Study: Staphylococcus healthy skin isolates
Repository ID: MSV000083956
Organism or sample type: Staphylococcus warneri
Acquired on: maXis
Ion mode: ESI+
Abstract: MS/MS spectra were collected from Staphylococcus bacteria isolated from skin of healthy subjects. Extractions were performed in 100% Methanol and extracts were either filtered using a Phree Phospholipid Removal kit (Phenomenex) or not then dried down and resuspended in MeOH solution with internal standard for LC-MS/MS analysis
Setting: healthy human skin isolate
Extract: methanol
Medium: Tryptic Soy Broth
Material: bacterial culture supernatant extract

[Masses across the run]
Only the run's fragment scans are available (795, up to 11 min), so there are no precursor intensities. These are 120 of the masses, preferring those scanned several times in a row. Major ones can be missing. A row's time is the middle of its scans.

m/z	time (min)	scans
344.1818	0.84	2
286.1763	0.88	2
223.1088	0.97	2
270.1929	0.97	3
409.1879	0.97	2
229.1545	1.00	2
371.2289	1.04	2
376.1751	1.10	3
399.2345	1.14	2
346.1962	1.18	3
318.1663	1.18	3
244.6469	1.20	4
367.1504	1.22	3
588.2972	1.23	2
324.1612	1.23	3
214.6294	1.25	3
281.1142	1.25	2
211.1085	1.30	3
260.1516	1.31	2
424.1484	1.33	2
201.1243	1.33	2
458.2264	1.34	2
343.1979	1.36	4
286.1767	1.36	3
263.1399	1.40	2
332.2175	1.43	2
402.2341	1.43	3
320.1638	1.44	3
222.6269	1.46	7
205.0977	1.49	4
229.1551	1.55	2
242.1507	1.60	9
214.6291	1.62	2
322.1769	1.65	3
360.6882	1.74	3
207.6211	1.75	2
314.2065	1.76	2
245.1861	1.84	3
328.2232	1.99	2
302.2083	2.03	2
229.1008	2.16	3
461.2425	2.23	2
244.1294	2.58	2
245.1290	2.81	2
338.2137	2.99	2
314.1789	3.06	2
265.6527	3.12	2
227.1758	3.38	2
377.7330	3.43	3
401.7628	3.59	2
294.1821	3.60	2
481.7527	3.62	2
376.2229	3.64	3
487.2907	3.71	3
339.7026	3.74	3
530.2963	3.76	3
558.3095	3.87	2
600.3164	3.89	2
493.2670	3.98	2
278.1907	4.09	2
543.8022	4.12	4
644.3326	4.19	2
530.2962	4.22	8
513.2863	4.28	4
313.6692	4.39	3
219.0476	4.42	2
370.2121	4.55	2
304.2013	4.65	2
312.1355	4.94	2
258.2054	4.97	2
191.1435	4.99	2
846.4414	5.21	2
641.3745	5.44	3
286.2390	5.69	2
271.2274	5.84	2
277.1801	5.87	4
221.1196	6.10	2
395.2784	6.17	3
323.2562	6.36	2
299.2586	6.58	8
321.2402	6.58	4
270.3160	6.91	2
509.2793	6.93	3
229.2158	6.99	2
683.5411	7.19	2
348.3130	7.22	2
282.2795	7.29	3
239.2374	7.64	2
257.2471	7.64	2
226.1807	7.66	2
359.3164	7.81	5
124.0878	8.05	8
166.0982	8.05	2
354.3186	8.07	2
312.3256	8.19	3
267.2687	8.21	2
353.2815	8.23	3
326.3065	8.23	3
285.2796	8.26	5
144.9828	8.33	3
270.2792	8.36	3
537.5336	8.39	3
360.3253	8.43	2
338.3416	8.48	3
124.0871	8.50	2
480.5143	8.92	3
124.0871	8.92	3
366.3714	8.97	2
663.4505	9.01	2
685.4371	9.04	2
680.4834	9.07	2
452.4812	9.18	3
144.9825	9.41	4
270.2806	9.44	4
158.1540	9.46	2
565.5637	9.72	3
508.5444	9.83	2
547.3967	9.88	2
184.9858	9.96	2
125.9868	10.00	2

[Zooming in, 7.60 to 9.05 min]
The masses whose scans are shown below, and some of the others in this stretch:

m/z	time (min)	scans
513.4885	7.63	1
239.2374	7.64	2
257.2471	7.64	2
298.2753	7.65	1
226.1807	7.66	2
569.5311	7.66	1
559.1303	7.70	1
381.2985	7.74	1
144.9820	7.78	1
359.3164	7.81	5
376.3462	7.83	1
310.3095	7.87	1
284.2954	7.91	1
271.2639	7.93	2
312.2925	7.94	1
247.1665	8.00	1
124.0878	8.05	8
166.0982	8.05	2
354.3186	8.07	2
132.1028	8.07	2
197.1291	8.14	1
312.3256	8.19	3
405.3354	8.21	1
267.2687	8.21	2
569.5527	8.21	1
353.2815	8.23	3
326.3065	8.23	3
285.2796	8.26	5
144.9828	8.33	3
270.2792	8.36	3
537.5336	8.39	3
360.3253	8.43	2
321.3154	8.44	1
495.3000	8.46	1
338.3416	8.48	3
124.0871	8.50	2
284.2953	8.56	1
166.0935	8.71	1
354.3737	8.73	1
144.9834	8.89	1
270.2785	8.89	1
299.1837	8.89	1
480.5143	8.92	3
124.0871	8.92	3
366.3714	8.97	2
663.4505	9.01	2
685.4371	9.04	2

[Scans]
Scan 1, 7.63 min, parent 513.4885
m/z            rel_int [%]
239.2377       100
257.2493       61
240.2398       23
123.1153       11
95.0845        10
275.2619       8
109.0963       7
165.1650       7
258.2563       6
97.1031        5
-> Ion formula C32H65O4+; adduct and structure open.
Annotated peaks: 95.0845 C7H11+ | 123.1153 C9H15+ | 165.1650 C12H21+ | 239.2377 C16H31O+ | 257.2493 C16H33O2+

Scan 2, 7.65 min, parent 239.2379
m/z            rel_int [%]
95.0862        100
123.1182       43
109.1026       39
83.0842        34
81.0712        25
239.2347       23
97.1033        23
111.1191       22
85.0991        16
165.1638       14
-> Ion formula probably C16H31O+.
Annotated peaks: 81.0712 C6H9+ | 83.0842 C6H11+ | 95.0862 C7H11+ | 109.1026 C8H13+ | 123.1182 C9H15+ | 165.1638 C12H21+ (C4H10O lost) | 239.2347 C16H31O+ (precursor)

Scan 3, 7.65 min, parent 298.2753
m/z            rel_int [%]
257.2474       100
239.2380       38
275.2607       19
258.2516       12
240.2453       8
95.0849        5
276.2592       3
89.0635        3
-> Ion formula C18H36NO2+; adduct and structure open.
Annotated peaks: 95.0849 C7H11+ | 239.2380 C16H31O+ (C2H5NO lost) | 257.2474 C16H33O2+ (C2H3N lost)

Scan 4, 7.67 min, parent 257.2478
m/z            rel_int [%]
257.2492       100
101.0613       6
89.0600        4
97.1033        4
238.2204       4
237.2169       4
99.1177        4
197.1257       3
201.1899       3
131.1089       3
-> Ion formula probably C16H33O2+. This scan alone may not settle the call.

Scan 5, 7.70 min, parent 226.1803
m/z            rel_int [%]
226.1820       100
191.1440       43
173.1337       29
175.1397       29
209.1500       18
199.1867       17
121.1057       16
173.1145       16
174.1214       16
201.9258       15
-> Ion formula C13H24NO2+; adduct and structure open. This scan alone may not settle the call.

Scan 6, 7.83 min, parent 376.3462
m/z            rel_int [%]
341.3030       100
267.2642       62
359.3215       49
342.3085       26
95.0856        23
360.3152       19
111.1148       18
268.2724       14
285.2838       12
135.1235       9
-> Neutral losses: NH3 to 359.3215, C3H9NO2 to 285.2838. Fragments with one fitting formula: 111.1148 C8H15+. Formula: undetermined. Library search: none.

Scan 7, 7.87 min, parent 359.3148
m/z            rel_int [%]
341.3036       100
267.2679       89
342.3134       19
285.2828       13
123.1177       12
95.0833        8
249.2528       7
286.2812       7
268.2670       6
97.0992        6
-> Probably MG 18:0, C21H42O4, as [M+H]+.
Annotated peaks: 97.0992 C7H13+ | 123.1177 C9H15+ | 267.2679 C18H35O+ (C3H8O3 lost) | 341.3036 C21H41O3+ (H2O lost)

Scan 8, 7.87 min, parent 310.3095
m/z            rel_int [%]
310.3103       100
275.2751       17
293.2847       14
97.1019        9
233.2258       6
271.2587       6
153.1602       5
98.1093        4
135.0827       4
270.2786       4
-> Ion formula probably C20H40NO+.
Annotated peaks: 97.1019 C7H13+ | 233.2258 C17H29+ | 270.2786 C17H36NO+ (C3H4 lost) | 275.2751 C20H35+ (H2O + NH3 lost) | 293.2847 C20H37O+ (NH3 lost) | 310.3103 C20H40NO+ (precursor)

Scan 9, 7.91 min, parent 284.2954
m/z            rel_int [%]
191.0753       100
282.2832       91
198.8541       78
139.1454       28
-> Ion formula probably C18H38NO+.

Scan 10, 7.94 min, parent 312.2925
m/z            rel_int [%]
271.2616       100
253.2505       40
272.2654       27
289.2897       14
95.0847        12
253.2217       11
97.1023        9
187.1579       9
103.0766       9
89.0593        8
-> Ion formula probably C19H38NO2+. This scan alone may not settle the call.
Annotated peaks: 95.0847 C7H11+ | 97.1023 C7H13+ | 103.0766 C5H11O2+ | 253.2505 C17H33O+ (C2H5NO lost) | 271.2616 C17H35O2+ (C2H3N lost)

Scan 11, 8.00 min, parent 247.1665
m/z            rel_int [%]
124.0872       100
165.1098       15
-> Ion formula C12H19N6+; adduct and structure open.
Annotated peaks: 124.0872 C6H10N3+

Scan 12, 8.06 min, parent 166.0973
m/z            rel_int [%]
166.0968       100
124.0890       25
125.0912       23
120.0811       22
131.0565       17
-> Ion formula probably C8H12N3O+. This scan alone may not settle the call.

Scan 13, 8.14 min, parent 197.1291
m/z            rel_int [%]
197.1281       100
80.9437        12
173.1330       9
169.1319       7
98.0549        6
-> Ion formula probably C10H17N2O2+. This scan alone may not settle the call.

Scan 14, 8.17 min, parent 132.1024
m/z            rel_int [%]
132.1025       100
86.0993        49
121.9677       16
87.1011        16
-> Ion formula C6H14NO2+; adduct and structure open. This scan alone may not settle the call.

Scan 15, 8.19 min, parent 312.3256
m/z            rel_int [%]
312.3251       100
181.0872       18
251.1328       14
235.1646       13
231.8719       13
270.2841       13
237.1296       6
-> Ion formula probably C20H42NO+. This scan alone may not settle the call.

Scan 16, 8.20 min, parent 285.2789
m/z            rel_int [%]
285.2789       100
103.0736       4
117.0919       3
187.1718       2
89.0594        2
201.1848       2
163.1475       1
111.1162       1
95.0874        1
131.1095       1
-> [M+H]+ of C18H36O2; a weak lead is Methyl heptadecanoate, CCCCCCCCCCCCCCCCC(=O)OC or something close to it.

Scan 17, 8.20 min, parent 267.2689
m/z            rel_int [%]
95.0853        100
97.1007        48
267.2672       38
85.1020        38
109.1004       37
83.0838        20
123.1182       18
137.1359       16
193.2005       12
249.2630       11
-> Ion formula C18H35O+; adduct and structure open.
Ranked candidates for C18H36O2 [M+H-H2O]+: 10% stearic acid, CCCCCCCCCCCCCCCCCC(=O)O | 90% something else
Annotated peaks: 83.0838 C6H11+ | 85.1020 C6H13+ | 95.0853 C7H11+ | 97.1007 C7H13+ | 109.1004 C8H13+ | 123.1182 C9H15+ | 267.2672 C18H35O+ (precursor)

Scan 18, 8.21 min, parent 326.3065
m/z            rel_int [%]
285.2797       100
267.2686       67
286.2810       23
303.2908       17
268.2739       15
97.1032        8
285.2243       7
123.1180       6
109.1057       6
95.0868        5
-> Ion formula probably C20H40NO2+.
Annotated peaks: 95.0868 C7H11+ | 123.1180 C9H15+ | 267.2686 C18H35O+ (C2H5NO lost) | 285.2797 C18H37O2+ (C2H3N lost)

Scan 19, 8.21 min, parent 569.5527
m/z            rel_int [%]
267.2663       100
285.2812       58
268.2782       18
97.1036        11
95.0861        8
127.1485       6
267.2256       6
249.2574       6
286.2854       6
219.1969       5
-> Appears at about the same time as scan 16, and the two masses fit one molecule, C18H36O2, as [M+H]+ there and [2M+H]+ here. That would make the ion C36H73O4+.
Annotated peaks: 95.0861 C7H11+ | 127.1485 C9H19+ | 219.1969 C12H27O3+ | 249.2574 C18H33+ | 267.2663 C18H35O+ | 285.2812 C18H37O2+

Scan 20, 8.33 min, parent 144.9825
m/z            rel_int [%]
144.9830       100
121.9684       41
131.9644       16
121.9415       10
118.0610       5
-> Ion formula C5H2N2NaS+; adduct and structure open. This scan alone may not settle the call.

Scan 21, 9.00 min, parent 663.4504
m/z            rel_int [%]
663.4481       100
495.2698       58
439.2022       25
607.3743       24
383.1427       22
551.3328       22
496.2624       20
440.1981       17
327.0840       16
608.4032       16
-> Ion formula C42H64O4P+; adduct and structure open.
Ranked candidates for C42H63O4P [M+H]+: 20% Tris(2,4-di-tert-butylphenyl)phosphate, CC(C)(C)c1ccc(OP(=O)(Oc2ccc(C(C)(C)C)cc2C(C)(C)C)Oc2ccc(C(C)(C)C)cc2C(C)(C)C)c(C(C)(C)C)c1 | 80% something else
Annotated peaks: 383.1427 C22H24O4P+ | 439.2022 C26H32O4P+ | 495.2698 C30H40O4P+ | 551.3328 C34H48O4P+ | 663.4481 C42H64O4P+ (precursor)

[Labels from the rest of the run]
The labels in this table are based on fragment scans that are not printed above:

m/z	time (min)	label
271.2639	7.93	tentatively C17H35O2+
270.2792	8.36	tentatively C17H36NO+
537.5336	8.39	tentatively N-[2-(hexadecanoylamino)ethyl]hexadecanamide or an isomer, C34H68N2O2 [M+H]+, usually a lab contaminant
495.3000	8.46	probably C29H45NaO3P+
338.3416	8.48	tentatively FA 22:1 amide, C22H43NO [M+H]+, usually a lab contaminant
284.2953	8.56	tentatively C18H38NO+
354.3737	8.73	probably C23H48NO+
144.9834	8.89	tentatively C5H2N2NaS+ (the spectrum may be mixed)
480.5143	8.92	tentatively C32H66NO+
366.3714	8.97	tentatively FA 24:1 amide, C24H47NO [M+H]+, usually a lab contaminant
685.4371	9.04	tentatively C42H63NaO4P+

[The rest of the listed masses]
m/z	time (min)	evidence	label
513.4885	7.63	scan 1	C32H65O4+
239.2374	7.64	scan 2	tentatively C16H31O+
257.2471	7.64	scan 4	tentatively C16H33O2+
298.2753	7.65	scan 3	C18H36NO2+
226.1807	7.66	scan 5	probably C13H24NO2+
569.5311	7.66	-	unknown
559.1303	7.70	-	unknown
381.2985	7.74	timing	probably [M+Na]+ of the molecule that gives 359.3164 (likely MG 18:0)
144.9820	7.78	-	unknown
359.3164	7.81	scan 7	likely MG 18:0, C21H42O4 [M+H]+
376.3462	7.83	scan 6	unknown
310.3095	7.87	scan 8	tentatively C20H40NO+
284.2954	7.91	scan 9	tentatively C18H38NO+
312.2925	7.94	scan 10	tentatively C19H38NO2+
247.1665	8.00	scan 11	C12H19N6+
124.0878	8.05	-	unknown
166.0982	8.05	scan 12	tentatively C8H12N3O+
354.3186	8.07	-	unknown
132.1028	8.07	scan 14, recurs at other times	probably C6H14NO2+ (perhaps background, or a peak's tail)
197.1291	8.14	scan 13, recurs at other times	tentatively C10H17N2O2+ (perhaps background, or a peak's tail)
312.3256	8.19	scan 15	tentatively C20H42NO+
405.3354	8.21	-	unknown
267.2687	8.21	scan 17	C18H35O+
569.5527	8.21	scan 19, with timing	probably [2M+H]+ of the molecule that gives 285.2796 (tentatively Methyl heptadecanoate or an isomer), often an added standard
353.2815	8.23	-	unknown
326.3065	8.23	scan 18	tentatively C20H40NO2+
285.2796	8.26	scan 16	tentatively Methyl heptadecanoate or an isomer, C18H36O2 [M+H]+, often an added standard
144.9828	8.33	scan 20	probably C5H2N2NaS+
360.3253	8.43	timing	probably [M+Na]+ of the molecule that gives 338.3416 (tentatively FA 22:1 amide), usually a lab contaminant
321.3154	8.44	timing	probably [M+H-NH3]+ of the molecule that gives 338.3416 (tentatively FA 22:1 amide), usually a lab contaminant
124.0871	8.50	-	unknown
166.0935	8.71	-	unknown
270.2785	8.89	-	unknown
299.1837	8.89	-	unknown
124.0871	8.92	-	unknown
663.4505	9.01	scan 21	C42H64O4P+

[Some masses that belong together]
- At 7.81 min, 2 masses probably come from one molecule, likely MG 18:0 (C21H42O4): 359.3164 [M+H]+ and 381.2985 [M+Na]+.
- At 8.26 min, 2 masses probably come from one molecule, tentatively Methyl heptadecanoate or an isomer (C18H36O2), often an added standard: 285.2796 [M+H]+ and 569.5527 [2M+H]+.
- At 8.48 min, 3 masses probably come from one molecule, tentatively FA 22:1 amide (C22H43NO), usually a lab contaminant: 338.3416 [M+H]+, 360.3253 [M+Na]+ and 321.3154 [M+H-NH3]+.